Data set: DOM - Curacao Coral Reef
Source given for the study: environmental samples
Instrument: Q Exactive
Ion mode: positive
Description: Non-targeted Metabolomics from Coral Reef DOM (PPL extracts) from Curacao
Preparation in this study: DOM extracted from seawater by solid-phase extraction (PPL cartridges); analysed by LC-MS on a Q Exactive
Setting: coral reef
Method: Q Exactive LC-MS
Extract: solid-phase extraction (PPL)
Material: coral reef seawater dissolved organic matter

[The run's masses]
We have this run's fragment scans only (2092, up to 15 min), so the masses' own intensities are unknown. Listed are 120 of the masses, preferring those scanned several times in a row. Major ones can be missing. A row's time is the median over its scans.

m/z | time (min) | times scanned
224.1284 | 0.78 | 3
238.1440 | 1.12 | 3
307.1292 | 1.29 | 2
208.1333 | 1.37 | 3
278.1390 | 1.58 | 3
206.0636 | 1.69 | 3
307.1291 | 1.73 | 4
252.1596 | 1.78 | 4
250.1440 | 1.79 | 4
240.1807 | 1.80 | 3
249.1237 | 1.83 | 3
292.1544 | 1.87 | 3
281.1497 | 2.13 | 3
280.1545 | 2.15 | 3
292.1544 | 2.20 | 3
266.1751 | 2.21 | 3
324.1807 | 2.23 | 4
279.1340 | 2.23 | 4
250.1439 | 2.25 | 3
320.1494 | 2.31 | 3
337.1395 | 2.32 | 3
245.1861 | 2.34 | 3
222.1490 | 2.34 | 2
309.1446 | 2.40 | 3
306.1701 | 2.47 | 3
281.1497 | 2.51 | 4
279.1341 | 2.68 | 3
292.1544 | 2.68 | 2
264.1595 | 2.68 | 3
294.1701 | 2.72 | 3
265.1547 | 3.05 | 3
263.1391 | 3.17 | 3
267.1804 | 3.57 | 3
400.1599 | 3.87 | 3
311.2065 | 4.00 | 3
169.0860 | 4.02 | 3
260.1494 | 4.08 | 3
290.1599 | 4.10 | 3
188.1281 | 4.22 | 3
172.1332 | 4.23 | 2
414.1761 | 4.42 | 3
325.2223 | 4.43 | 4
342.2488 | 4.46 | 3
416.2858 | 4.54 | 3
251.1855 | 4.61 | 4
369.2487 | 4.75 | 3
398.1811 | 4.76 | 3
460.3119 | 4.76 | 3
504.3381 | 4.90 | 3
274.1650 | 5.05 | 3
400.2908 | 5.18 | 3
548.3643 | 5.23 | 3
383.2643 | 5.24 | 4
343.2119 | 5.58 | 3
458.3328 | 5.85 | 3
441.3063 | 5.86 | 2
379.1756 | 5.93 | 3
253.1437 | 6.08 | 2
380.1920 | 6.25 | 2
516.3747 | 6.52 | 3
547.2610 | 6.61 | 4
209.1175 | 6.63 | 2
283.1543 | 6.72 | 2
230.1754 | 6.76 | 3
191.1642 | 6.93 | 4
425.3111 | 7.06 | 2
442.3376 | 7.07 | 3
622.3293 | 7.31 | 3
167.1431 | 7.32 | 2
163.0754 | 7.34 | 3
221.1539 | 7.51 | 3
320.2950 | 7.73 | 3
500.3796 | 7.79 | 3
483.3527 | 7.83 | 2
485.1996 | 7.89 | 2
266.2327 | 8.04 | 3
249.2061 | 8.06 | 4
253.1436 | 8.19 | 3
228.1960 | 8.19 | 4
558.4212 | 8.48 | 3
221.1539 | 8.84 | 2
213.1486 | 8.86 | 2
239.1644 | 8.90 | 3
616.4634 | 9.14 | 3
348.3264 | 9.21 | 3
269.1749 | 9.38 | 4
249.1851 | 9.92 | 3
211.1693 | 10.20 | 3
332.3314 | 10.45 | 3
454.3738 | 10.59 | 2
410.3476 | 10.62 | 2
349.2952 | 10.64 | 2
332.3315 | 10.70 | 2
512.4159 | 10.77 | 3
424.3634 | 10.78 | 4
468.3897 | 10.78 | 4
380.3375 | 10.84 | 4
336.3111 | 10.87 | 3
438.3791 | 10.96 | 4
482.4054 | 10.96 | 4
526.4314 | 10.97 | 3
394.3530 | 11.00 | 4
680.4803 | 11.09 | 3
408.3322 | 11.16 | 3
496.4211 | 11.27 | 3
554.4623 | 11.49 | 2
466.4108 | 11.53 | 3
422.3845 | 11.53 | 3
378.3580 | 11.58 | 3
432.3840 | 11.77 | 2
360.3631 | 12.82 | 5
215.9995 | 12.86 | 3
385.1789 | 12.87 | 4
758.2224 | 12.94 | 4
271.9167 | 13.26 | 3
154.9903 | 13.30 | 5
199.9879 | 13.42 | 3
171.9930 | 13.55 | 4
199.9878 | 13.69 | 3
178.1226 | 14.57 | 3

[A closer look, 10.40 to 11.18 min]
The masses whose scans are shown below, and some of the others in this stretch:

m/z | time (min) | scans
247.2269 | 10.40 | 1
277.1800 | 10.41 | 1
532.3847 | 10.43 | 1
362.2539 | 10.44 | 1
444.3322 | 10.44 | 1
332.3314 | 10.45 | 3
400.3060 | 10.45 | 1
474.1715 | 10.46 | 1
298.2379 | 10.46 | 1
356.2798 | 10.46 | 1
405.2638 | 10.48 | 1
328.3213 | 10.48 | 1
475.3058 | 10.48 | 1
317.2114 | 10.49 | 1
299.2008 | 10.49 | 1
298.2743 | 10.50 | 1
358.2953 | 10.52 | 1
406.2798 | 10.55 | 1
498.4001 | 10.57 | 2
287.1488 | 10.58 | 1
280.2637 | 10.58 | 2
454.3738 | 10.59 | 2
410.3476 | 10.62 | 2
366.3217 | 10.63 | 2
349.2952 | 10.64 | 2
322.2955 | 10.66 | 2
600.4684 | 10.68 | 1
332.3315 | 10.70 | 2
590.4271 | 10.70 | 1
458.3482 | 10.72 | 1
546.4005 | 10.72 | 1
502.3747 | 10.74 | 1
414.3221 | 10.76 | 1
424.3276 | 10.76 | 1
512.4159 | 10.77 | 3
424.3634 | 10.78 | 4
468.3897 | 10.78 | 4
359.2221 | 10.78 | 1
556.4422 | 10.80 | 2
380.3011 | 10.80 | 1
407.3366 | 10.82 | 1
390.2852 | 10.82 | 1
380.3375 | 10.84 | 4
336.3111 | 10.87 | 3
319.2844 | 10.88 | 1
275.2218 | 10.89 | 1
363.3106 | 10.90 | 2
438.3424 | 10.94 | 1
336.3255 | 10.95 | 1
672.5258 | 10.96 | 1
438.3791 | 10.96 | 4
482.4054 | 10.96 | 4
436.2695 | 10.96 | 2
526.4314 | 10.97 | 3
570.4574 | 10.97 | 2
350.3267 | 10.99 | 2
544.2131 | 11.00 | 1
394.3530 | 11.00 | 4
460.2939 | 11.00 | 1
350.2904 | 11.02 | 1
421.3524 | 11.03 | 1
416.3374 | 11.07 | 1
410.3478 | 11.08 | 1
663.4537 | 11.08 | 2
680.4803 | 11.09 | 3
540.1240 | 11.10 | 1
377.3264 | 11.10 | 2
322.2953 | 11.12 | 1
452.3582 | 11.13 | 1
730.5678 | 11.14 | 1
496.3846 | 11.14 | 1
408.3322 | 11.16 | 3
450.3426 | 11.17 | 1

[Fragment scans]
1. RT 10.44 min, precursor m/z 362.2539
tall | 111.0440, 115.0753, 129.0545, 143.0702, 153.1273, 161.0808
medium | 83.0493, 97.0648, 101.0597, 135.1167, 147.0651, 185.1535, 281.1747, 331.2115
Composition C18H36NO6+; not identified further. Likely class: Fatty Acyls.
Fragment ions: 83.0493 = C5H7O+; 97.0648 = C6H9O+; 101.0597 = C5H9O2+; 111.0440 = C6H7O2+; 115.0753 = C6H11O2+; 129.0545 = C6H9O3+; 135.1167 = C10H15+; 143.0702 = C7H11O3+; 147.0651 = C6H11O4+; 153.1273 = C10H17O+; 161.0808 = C7H13O4+; 185.1535 = C11H21O2+; 281.1747 = C16H25O4+; 331.2115 = C17H31O6+ loss of CH5N

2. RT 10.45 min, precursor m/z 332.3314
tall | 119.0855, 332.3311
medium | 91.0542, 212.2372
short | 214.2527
Composition C23H42N+; not identified further. Likely class: Benzene and substituted derivatives.
Fragment ions: 91.0542 = C7H7+; 119.0855 = C9H11+; 212.2372 = C14H30N+; 332.3311 = C23H42N+ precursor

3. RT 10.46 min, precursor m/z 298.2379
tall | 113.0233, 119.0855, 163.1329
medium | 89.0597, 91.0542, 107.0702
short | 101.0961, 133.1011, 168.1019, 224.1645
Likely formula C17H28O3 ([M+NH4]+, ion C17H32NO3+). Likely class: Benzene and substituted derivatives.
Chance of each structure for C17H28O3 [M+NH4]+: CCCCOCCOCCOC(C)(C)c1ccccc1 (in silico): 14%; none of these: 86%
Fragment ions: 91.0542 = C7H7+; 107.0702 = C4H11O3+; 113.0233 = C5H5O3+; 119.0855 = C9H11+; 163.1329 = C8H19O3+

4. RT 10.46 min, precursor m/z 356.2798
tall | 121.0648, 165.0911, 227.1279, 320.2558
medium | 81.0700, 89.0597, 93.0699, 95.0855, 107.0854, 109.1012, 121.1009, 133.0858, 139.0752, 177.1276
Likely formula C20H34O4 ([M+NH4]+, ion C20H38NO4+). Likely class: Benzene and substituted derivatives.
Chance of each structure for C20H34O4 [M+NH4]+: CC(C)(C)CC(C)(C)c1ccc(OCCOCCOCCO)cc1: 49%; none of these: 51%
Fragment ions: 81.0700 = C6H9+; 93.0699 = C7H9+; 95.0855 = C7H11+; 107.0854 = C8H11+; 109.1012 = C8H13+; 121.0648 = C8H9O+; 121.1009 = C9H13+; 139.0752 = C8H11O2+; 165.0911 = C10H13O2+; 177.1276 = C12H17O+; 227.1279 = C12H19O4+

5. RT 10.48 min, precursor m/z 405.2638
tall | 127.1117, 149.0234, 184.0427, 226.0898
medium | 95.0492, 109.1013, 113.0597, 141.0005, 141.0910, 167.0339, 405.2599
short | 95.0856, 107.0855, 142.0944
Likely formula C24H36O5 ([M+H]+, ion C24H37O5+).
Fragment ions: 95.0492 = C6H7O+; 109.1013 = C8H13+; 113.0597 = C6H9O2+; 127.1117 = C8H15O+; 141.0910 = C8H13O2+; 149.0234 = C8H5O3+; 167.0339 = C8H7O4+; 405.2599 = C24H37O5+ precursor

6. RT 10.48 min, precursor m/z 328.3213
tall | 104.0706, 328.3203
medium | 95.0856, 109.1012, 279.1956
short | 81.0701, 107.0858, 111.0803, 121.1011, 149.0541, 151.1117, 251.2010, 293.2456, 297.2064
Tentative composition C20H42NO2+.
Fragment ions: 81.0701 = C6H9+; 95.0856 = C7H11+; 107.0858 = C8H11+; 109.1012 = C8H13+; 111.0803 = C7H11O+; 121.1011 = C9H13+; 151.1117 = C10H15O+; 328.3203 = C20H42NO2+ precursor

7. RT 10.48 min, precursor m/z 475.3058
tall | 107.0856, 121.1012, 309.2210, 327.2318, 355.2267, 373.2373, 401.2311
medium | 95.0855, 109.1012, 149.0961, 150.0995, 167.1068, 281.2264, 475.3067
Composition C28H43O6+; not identified further. Likely class: Prenol lipids.
Fragment ions: 95.0855 = C7H11+; 107.0856 = C8H11+; 109.1012 = C8H13+; 121.1012 = C9H13+; 149.0961 = C10H13O+; 167.1068 = C10H15O2+; 281.2264 = C21H29+; 309.2210 = C22H29O+; 327.2318 = C22H31O2+; 355.2267 = C23H31O3+; 373.2373 = C23H33O4+; 401.2311 = C24H33O5+ loss of C4H10O; 475.3067 = C28H43O6+ precursor

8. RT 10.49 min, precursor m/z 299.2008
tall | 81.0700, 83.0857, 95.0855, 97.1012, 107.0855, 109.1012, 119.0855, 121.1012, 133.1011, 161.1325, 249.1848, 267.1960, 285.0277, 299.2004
Composition C20H27O2+; not identified further.
Fragment ions: 81.0700 = C6H9+; 83.0857 = C6H11+; 95.0855 = C7H11+; 97.1012 = C7H13+; 107.0855 = C8H11+; 109.1012 = C8H13+; 119.0855 = C9H11+; 121.1012 = C9H13+; 133.1011 = C10H13+; 161.1325 = C12H17+; 249.1848 = C16H25O2+ loss of C4H2; 299.2004 = C20H27O2+ precursor

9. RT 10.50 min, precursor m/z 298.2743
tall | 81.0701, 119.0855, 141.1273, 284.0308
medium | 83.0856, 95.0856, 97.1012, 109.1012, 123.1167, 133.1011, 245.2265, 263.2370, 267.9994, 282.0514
Composition C18H36NO2+; not identified further. Likely class: Fatty Acyls.
Fragment ions: 81.0701 = C6H9+; 83.0856 = C6H11+; 95.0856 = C7H11+; 97.1012 = C7H13+; 109.1012 = C8H13+; 119.0855 = C9H11+; 123.1167 = C9H15+; 133.1011 = C10H13+; 141.1273 = C9H17O+; 245.2265 = C18H29+ loss of 2 H2O + NH3; 263.2370 = C18H31O+ loss of H2O + NH3

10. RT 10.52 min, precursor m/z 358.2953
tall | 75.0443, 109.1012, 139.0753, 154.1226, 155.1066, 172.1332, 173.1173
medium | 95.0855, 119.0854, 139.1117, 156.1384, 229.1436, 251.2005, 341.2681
Composition C20H40NO4+; not identified further.
Fragment ions: 75.0443 = C3H7O2+; 95.0855 = C7H11+; 109.1012 = C8H13+; 119.0854 = C9H11+; 139.0753 = C8H11O2+; 139.1117 = C9H15O+; 154.1226 = C9H16NO+; 155.1066 = C9H15O2+; 156.1384 = C9H18NO+; 172.1332 = C9H18NO2+; 173.1173 = C9H17O3+; 229.1436 = C12H21O4+; 341.2681 = C20H37O4+ loss of NH3

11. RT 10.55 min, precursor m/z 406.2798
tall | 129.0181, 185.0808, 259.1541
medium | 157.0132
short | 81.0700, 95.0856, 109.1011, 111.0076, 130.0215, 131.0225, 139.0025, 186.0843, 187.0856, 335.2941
Likely formula C20H36O7 ([M+NH4]+, ion C20H40NO7+). Likely class: Carboxylic acids and derivatives.
Chance of each structure for C20H36O7 [M+NH4]+: CCCCCCOC(=O)C(O)(CC(=O)OCCCC)CC(=O)OCCCC: 28%; CCCCCCOC(=O)CC(O)(CC(=O)OCCCC)C(=O)OCCCC (in silico): 15%; tributyl 2-ethoxypropane-1,2,3-tricarboxylate, CCCCOC(=O)CC(CC(=O)OCCCC)(OCC)C(=O)OCCCC: 4%; none of these: 53%
Fragment ions: 129.0181 = C5H5O4+; 157.0132 = C6H5O5+; 185.0808 = C9H13O4+; 259.1541 = C13H23O5+

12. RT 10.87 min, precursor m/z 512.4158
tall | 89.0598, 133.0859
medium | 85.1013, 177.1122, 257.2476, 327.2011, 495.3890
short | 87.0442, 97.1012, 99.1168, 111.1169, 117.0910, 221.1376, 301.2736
[M+NH4]+ of C26H54O8; a weak lead is Dodecylheptaglycol, CCCCCCCCCCCCOCCOCCOCCOCCOCCOCCOCCO or something close to it. Likely class: Organooxygen compounds.
Fragment ions: 85.1013 = C6H13+; 89.0598 = C4H9O2+; 117.0910 = C6H13O2+; 133.0859 = C6H13O3+; 177.1122 = C8H17O4+; 257.2476 = C16H33O2+; 327.2011 = C14H31O8+; 495.3890 = C26H55O8+ loss of NH3

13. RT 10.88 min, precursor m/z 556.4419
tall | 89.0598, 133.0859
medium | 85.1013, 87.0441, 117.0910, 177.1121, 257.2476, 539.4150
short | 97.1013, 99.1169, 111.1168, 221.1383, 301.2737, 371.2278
[M+NH4]+ of C28H58O9; a weak lead is Octaethylene glycol monododecyl ether, CCCCCCCCCCCCOCCOCCOCCOCCOCCOCCOCCOCCO or something close to it. Likely class: Organooxygen compounds.
Fragment ions: 85.1013 = C6H13+; 87.0441 = C4H7O2+; 89.0598 = C4H9O2+; 117.0910 = C6H13O2+; 133.0859 = C6H13O3+; 177.1121 = C8H17O4+; 257.2476 = C16H33O2+; 371.2278 = C16H35O9+; 539.4150 = C28H59O9+ loss of NH3

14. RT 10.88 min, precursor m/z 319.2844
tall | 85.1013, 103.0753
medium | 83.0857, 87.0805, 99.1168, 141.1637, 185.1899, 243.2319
[M+H]+ of C18H38O4; a weak lead is Triethylene Glycol Monododecyl Ether, CCCCCCCCCCCCOCCOCCOCCO or something close to it. Likely class: Organooxygen compounds.
Fragment ions: 83.0857 = C6H11+; 85.1013 = C6H13+; 87.0805 = C5H11O+; 99.1168 = C7H15+; 103.0753 = C5H11O2+; 141.1637 = C10H21+; 185.1899 = C12H25O+; 243.2319 = C15H31O2+ loss of C3H8O2

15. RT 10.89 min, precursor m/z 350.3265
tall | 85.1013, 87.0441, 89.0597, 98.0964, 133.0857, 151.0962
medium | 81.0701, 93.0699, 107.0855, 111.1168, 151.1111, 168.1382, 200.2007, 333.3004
Composition C19H44NO4+; not identified further. Likely class: Organooxygen compounds. A better scan would help confirm this.
Fragment ions: 81.0701 = C6H9+; 85.1013 = C6H13+; 87.0441 = C4H7O2+; 93.0699 = C7H9+; 107.0855 = C8H11+; 111.1168 = C8H15+; 151.0962 = C6H15O4+; 151.1111 = C10H15O+; 168.1382 = C10H18NO+; 333.3004 = C19H41O4+ loss of NH3

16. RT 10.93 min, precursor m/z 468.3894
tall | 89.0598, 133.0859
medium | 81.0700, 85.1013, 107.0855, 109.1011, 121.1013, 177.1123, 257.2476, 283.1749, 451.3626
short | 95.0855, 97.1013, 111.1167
Likely formula C24H50O7 ([M+NH4]+, ion C24H54NO7+). Likely class: Organooxygen compounds.
Chance of each structure for C24H50O7 [M+NH4]+: Hexaethylene glycol monododecyl ether, CCCCCCCCCCCCOCCOCCOCCOCCOCCOCCO: 32%; CCCCCCCCCCC(C)OCCOCCOCCOCCOCCOCCO (in silico): 5%; none of these: 63%
Fragment ions: 81.0700 = C6H9+; 85.1013 = C6H13+; 95.0855 = C7H11+; 97.1013 = C7H13+; 107.0855 = C8H11+; 109.1011 = C8H13+; 111.1167 = C8H15+; 121.1013 = C9H13+; 257.2476 = C16H33O2+; 283.1749 = C12H27O7+; 451.3626 = C24H51O7+ loss of NH3

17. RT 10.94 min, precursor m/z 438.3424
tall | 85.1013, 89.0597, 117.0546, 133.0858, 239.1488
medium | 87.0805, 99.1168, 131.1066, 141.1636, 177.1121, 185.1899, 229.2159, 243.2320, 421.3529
Tentative composition C22H48NO7+.
Fragment ions: 85.1013 = C6H13+; 87.0805 = C5H11O+; 89.0597 = C4H9O2+; 99.1168 = C7H15+; 117.0546 = C5H9O3+; 131.1066 = C7H15O2+; 133.0858 = C6H13O3+; 141.1636 = C10H21+; 177.1121 = C8H17O4+; 185.1899 = C12H25O+; 229.2159 = C14H29O2+; 239.1488 = C10H23O6+; 243.2320 = C15H31O2+

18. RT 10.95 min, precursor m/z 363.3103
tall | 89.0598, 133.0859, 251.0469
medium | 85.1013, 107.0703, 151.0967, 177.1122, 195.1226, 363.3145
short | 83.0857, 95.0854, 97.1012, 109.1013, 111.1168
[M+H]+ of C20H42O5; a weak lead is 3,6,9,12-Tetraoxatetracosan-1-ol, CCCCCCCCCCCCOCCOCCOCCOCCO or something close to it. Likely class: Organooxygen compounds.
Fragment ions: 85.1013 = C6H13+; 107.0703 = C4H11O3+; 111.1168 = C8H15+; 151.0967 = C6H15O4+; 195.1226 = C8H19O5+; 363.3145 = C20H43O5+ precursor

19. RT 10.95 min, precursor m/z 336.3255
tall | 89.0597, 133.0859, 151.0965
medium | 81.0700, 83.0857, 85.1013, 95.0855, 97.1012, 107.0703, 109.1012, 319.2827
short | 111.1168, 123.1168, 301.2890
Tentative composition C22H42NO+. A better scan would help confirm this. Some main peaks are unassigned, so the spectrum may be mixed.

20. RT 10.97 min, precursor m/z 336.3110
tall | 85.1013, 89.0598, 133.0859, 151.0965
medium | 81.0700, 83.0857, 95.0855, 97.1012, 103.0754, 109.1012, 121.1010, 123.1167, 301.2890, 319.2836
Comes out with scan 14, and the two masses fit one molecule, C18H38O4, as [M+H]+ there and [M+NH4]+ here. Likely Triethylene Glycol Monododecyl Ether, CCCCCCCCCCCCOCCOCCOCCO or a close isomer (C18H38O4, [M+NH4]+). Likely class: Organooxygen compounds.
Fragment ions: 81.0700 = C6H9+; 83.0857 = C6H11+; 85.1013 = C6H13+; 95.0855 = C7H11+; 97.1012 = C7H13+; 103.0754 = C5H11O2+; 109.1012 = C8H13+; 121.1010 = C9H13+; 123.1167 = C9H15+; 151.0965 = C6H15O4+; 319.2836 = C18H39O4+ loss of NH3

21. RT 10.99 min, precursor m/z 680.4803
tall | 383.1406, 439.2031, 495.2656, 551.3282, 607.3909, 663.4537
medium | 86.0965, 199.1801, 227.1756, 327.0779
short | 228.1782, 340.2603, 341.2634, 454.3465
Likely Tris(2,4-di-tert-butylphenyl)phosphate, CC(C)(C)c1ccc(OP(=O)(Oc2ccc(C(C)(C)C)cc2C(C)(C)C)Oc2ccc(C(C)(C)C)cc2C(C)(C)C)c(C(C)(C)C)c1 (C42H63O4P, [M+NH4]+). Likely class: Organic phosphoric acids and derivatives.
Chance of each structure for C42H63O4P [M+NH4]+: Tris(2,4-di-tert-butylphenyl)phosphate, CC(C)(C)c1ccc(OP(=O)(Oc2ccc(C(C)(C)C)cc2C(C)(C)C)Oc2ccc(C(C)(C)C)cc2C(C)(C)C)c(C(C)(C)C)c1: 83%; none of these: 17%
Fragment ions: 327.0779 = C18H16O4P+; 383.1406 = C22H24O4P+; 439.2031 = C26H32O4P+; 495.2656 = C30H40O4P+; 551.3282 = C34H48O4P+; 607.3909 = C38H56O4P+ loss of C4H11N; 663.4537 = C42H64O4P+ loss of NH3

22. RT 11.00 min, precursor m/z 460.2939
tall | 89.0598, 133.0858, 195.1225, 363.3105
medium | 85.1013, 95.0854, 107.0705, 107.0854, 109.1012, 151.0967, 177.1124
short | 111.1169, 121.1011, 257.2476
Likely CCCCCCCCCCCCOCCOCCOCCOCCOS(=O)(=O)O or a close isomer (C20H42O8S, [M+NH4]+). Likely class: Organic sulfuric acids and derivatives.
Fragment ions: 85.1013 = C6H13+; 89.0598 = C4H9O2+; 95.0854 = C7H11+; 107.0705 = C4H11O3+; 107.0854 = C8H11+; 109.1012 = C8H13+; 111.1169 = C8H15+; 121.1011 = C9H13+; 133.0858 = C6H13O3+; 151.0967 = C6H15O4+; 177.1124 = C8H17O4+; 195.1225 = C8H19O5+; 257.2476 = C16H33O2+; 363.3105 = C20H43O5+ loss of H3NO3S

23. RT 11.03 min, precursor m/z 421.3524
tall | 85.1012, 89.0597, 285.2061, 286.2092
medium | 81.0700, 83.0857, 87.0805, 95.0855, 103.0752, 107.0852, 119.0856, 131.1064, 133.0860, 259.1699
Composition C23H49O6+; not identified further. Another ion of the same compound would help confirm this.
Fragment ions: 81.0700 = C6H9+; 83.0857 = C6H11+; 85.1012 = C6H13+; 87.0805 = C5H11O+; 95.0855 = C7H11+; 103.0752 = C5H11O2+; 107.0852 = C8H11+; 119.0856 = C9H11+; 131.1064 = C7H15O2+

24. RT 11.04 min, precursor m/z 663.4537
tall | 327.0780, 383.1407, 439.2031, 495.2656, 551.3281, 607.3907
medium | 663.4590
Comes out with scan 21, and the two masses fit one molecule, C42H63O4P, as [M+NH4]+ there and [M+H]+ here. Tris(2,4-di-tert-butylphenyl)phosphate, C42H63O4P, [M+H]+, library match (level 2). SMILES CC(C)(C)c1ccc(OP(=O)(Oc2ccc(C(C)(C)C)cc2C(C)(C)C)Oc2ccc(C(C)(C)C)cc2C(C)(C)C)c(C(C)(C)C)c1. Compound class: Organic phosphoric acids and derivatives.
Fragment ions: 383.1407 = C22H24O4P+; 439.2031 = C26H32O4P+; 495.2656 = C30H40O4P+; 551.3281 = C34H48O4P+; 607.3907 = C38H56O4P+ loss of C4H8; 663.4590 = C42H64O4P+ precursor

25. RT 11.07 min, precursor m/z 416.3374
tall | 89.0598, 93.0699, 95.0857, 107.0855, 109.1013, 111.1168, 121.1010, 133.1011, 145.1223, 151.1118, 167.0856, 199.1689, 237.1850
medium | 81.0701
Tentative formulas, best first: C23H46NO5+ 0.87. Under C23H46NO5+: peaks explained: 199.1689 C12H23O2+, 167.0856 C13H11+, 151.1118 C10H15O+, 145.1223 C8H17O2+, 133.1011 C10H13+, 121.1010 C9H13+, 111.1168 C8H15+, 109.1013 C8H13+, 107.0855 C8H11+, 95.0857 C7H11+, 93.0699 C7H9+, 81.0701 C6H9+.

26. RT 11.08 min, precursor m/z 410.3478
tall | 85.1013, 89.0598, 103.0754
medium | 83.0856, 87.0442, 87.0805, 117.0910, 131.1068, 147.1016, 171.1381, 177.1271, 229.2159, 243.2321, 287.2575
Likely formula C21H44O6 ([M+NH4]+, ion C21H48NO6+). Likely class: Organooxygen compounds. A better scan would help confirm this.
Fragment ions: 83.0856 = C6H11+; 85.1013 = C6H13+; 87.0442 = C4H7O2+; 87.0805 = C5H11O+; 103.0754 = C5H11O2+; 117.0910 = C6H13O2+; 131.1068 = C7H15O2+; 147.1016 = C7H15O3+; 171.1381 = C10H19O2+; 177.1271 = C12H17O+

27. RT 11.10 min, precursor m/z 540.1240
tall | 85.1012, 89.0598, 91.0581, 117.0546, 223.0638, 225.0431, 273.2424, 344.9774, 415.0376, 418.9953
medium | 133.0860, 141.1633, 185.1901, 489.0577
Small ions: 141.1633 C10H21+, 133.0860 C6H13O3+, 117.0546 C5H9O3+, 89.0598 C4H9O2+, 85.1012 C6H13+.

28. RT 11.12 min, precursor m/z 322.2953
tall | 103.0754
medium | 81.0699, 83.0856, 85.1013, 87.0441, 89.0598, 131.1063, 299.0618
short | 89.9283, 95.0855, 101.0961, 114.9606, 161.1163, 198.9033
Likely formula C17H36O4 ([M+NH4]+, ion C17H40NO4+).
Fragment ions: 81.0699 = C6H9+; 83.0856 = C6H11+; 85.1013 = C6H13+; 87.0441 = C4H7O2+; 101.0961 = C6H13O+; 103.0754 = C5H11O2+; 131.1063 = C7H15O2+

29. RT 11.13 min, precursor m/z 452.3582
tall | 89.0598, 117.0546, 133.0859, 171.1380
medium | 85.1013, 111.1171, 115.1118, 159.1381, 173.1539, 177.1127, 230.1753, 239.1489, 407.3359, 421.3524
Likely formula C23H46O7 ([M+NH4]+, ion C23H50NO7+).
Fragment ions: 85.1013 = C6H13+; 89.0598 = C4H9O2+; 111.1171 = C8H15+; 115.1118 = C7H15O+; 117.0546 = C5H9O3+; 133.0859 = C6H13O3+; 159.1381 = C9H19O2+; 171.1380 = C10H19O2+; 173.1539 = C10H21O2+; 177.1127 = C8H17O4+; 230.1753 = C12H24NO3+; 239.1489 = C10H23O6+; 407.3359 = C22H47O6+ loss of CH3NO

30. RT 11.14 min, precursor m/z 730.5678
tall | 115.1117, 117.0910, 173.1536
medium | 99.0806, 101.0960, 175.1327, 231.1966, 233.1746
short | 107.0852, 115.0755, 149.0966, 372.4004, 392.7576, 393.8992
Likely formula C37H76O12 ([M+NH4]+, ion C37H80NO12+). Likely class: Organooxygen compounds.
Chance of each structure for C37H76O12 [M+NH4]+: CCCCOCC(C)OCC(C)OCC(C)OCC(C)OCC(C)OCC(C)OCC(C)OCC(C)OCC(C)OCC(C)OCC(C)O: 38%; CCCCOC(C)COC(C)COC(C)COC(C)COC(C)COC(C)COC(C)COC(C)COC(C)COC(C)COC(C)CO: 13%; CCCCOCCCOCCCOCCCOCCCOCCCOCCCOCCCOCCCOCCCOCCCOCCCO: 3%; none of these: 46%
Fragment ions: 99.0806 = C6H11O+; 101.0960 = C6H13O+; 107.0852 = C8H11+; 115.0755 = C6H11O2+; 115.1117 = C7H15O+; 117.0910 = C6H13O2+; 149.0966 = C10H13O+; 173.1536 = C10H21O2+; 175.1327 = C9H19O3+; 233.1746 = C12H25O4+

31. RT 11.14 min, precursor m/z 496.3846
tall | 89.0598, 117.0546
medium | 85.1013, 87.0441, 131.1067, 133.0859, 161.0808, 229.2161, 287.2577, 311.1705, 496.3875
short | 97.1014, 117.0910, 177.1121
Likely CCCCCCCCCCCCOCCOCCOCCOCCOCCOCC(=O)OC or a close isomer (C25H50O8, [M+NH4]+). Likely class: Carboxylic acids and derivatives.
Fragment ions: 85.1013 = C6H13+; 87.0441 = C4H7O2+; 89.0598 = C4H9O2+; 97.1014 = C7H13+; 117.0546 = C5H9O3+; 117.0910 = C6H13O2+; 131.1067 = C7H15O2+; 133.0859 = C6H13O3+; 161.0808 = C7H13O4+; 177.1121 = C8H17O4+; 229.2161 = C14H29O2+; 287.2577 = C17H35O3+; 311.1705 = C13H27O8+; 496.3875 = C25H54NO8+ precursor

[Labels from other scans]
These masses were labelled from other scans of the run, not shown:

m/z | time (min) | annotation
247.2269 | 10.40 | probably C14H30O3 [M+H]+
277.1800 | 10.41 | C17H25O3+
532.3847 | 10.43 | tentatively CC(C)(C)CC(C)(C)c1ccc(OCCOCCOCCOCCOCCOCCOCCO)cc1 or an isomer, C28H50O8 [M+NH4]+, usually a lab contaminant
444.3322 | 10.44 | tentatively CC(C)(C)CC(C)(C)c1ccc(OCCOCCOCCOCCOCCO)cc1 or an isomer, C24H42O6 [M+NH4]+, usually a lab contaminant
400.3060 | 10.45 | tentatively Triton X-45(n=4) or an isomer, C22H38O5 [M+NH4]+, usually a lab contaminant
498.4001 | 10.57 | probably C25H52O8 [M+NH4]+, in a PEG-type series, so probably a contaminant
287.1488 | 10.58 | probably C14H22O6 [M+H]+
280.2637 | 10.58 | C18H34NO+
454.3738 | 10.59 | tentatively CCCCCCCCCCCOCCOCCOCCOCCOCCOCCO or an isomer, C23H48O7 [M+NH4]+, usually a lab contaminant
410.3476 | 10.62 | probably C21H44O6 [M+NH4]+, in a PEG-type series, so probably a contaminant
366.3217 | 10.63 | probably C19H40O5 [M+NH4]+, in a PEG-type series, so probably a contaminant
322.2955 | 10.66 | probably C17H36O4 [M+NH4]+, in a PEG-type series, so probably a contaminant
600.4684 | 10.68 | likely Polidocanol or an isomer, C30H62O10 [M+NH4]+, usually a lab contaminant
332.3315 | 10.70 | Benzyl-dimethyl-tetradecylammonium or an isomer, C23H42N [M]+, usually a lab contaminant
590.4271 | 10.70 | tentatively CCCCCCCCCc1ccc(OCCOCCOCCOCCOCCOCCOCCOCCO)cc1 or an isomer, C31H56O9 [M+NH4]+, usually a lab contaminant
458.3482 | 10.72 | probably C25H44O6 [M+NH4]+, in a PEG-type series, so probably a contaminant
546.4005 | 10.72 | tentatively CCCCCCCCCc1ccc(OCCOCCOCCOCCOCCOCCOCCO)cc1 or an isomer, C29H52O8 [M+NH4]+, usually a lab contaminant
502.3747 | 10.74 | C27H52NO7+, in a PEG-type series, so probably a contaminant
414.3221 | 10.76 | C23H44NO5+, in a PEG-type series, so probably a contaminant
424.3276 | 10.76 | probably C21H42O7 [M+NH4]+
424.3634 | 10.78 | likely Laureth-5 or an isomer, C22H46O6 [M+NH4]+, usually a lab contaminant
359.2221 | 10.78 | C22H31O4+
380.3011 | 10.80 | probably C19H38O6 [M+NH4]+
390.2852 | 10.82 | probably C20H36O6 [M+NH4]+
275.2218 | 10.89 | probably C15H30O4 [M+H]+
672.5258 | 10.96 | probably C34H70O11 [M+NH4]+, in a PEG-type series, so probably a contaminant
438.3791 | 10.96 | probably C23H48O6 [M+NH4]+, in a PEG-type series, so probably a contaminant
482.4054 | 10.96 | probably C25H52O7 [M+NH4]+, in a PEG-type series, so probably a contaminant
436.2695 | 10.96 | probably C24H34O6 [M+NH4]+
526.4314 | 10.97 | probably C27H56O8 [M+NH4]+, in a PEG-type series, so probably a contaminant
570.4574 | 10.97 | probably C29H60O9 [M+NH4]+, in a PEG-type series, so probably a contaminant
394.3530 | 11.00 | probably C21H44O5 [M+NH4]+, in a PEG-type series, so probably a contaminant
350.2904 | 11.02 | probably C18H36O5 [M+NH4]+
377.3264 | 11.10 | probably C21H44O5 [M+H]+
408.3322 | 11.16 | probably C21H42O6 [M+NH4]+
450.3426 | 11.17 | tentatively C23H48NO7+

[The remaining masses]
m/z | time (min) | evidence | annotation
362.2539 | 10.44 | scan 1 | C18H36NO6+
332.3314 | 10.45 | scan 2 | C23H42N+
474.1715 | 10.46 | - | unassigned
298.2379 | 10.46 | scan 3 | probably C17H28O3 [M+NH4]+
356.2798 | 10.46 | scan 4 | probably C20H34O4 [M+NH4]+
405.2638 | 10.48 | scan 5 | probably C24H36O5 [M+H]+
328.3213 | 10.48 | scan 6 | tentatively C20H42NO2+
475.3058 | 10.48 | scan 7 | C28H43O6+
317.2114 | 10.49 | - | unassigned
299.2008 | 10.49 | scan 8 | C20H27O2+
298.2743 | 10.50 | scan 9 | C18H36NO2+
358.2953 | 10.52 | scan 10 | C20H40NO4+
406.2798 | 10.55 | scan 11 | probably C20H36O7 [M+NH4]+
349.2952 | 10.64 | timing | probably [M+H]+ of the molecule that gives 366.3217 (C19H40O5), in a PEG-type series, so probably a contaminant
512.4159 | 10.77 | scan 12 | tentatively Dodecylheptaglycol or an isomer, C26H54O8 [M+NH4]+, usually a lab contaminant
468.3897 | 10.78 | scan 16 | probably C24H50O7 [M+NH4]+, in a PEG-type series, so probably a contaminant
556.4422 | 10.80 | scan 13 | tentatively Octaethylene glycol monododecyl ether or an isomer, C28H58O9 [M+NH4]+, usually a lab contaminant
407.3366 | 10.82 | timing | probably [M+H]+ of the molecule that gives 424.3634 (likely Laureth-5 or an isomer), usually a lab contaminant
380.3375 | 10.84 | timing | probably [M+NH4]+ of the molecule that gives 363.3106 (tentatively 3,6,9,12-Tetraoxatetracosan-1-ol or an isomer), usually a lab contaminant
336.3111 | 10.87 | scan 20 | likely Triethylene Glycol Monododecyl Ether or an isomer, C18H38O4 [M+NH4]+, usually a lab contaminant
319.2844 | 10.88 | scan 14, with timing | probably [M+H]+ of the molecule that gives 336.3111 (likely Triethylene Glycol Monododecyl Ether or an isomer), usually a lab contaminant
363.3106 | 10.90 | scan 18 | tentatively 3,6,9,12-Tetraoxatetracosan-1-ol or an isomer, C20H42O5 [M+H]+, usually a lab contaminant
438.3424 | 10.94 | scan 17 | tentatively C22H48NO7+
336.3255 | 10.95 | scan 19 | tentatively C22H42NO+ (the spectrum may be mixed)
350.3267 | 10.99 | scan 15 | probably C19H44NO4+, in a PEG-type series, so probably a contaminant
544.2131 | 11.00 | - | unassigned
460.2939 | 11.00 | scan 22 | likely CCCCCCCCCCCCOCCOCCOCCOCCOS(=O)(=O)O or an isomer, C20H42O8S [M+NH4]+, usually a lab contaminant
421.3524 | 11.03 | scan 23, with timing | probably [M+H]+ of the molecule that gives 438.3791 (C23H48O6), in a PEG-type series, so probably a contaminant
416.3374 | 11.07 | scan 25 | unassigned
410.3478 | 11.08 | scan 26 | probably C21H44O6 [M+NH4]+, in a PEG-type series, so probably a contaminant
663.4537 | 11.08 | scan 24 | putatively Tris(2,4-di-tert-butylphenyl)phosphate, C42H63O4P [M+H]+, usually a lab contaminant
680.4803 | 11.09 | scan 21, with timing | probably [M+NH4]+ of the molecule that gives 663.4537 (putatively Tris(2,4-di-tert-butylphenyl)phosphate), usually a lab contaminant
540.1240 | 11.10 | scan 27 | unassigned
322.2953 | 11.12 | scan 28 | probably C17H36O4 [M+NH4]+, in a PEG-type series, so probably a contaminant
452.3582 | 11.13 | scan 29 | probably C23H46O7 [M+NH4]+
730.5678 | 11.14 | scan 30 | probably C37H76O12 [M+NH4]+
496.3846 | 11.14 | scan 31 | likely CCCCCCCCCCCCOCCOCCOCCOCCOCCOCC(=O)OC or an isomer, C25H50O8 [M+NH4]+, usually a lab contaminant

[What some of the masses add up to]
- At 10.63 min, 2 masses probably come from one molecule, C19H40O5, in a PEG-type series, so probably a contaminant: 366.3217 [M+NH4]+ and 349.2952 [M+H]+.
- At 10.78 min, 2 masses probably come from one molecule, likely Laureth-5 or an isomer (C22H46O6), usually a lab contaminant: 424.3634 [M+NH4]+ and 407.3366 [M+H]+.
- At 10.87 min, 2 masses probably come from one molecule, likely Triethylene Glycol Monododecyl Ether or an isomer (C18H38O4), usually a lab contaminant: 336.3111 [M+NH4]+ and 319.2844 [M+H]+.
- At 10.90 min, 2 masses probably come from one molecule, tentatively 3,6,9,12-Tetraoxatetracosan-1-ol or an isomer (C20H42O5), usually a lab contaminant: 363.3106 [M+H]+ and 380.3375 [M+NH4]+.
- At 10.96 min, 2 masses probably come from one molecule, C23H48O6, in a PEG-type series, so probably a contaminant: 438.3791 [M+NH4]+ and 421.3524 [M+H]+.
- At 11.08 min, 2 masses probably come from one molecule, putatively Tris(2,4-di-tert-butylphenyl)phosphate (C42H63O4P), usually a lab contaminant: 663.4537 [M+H]+ and 680.4803 [M+NH4]+.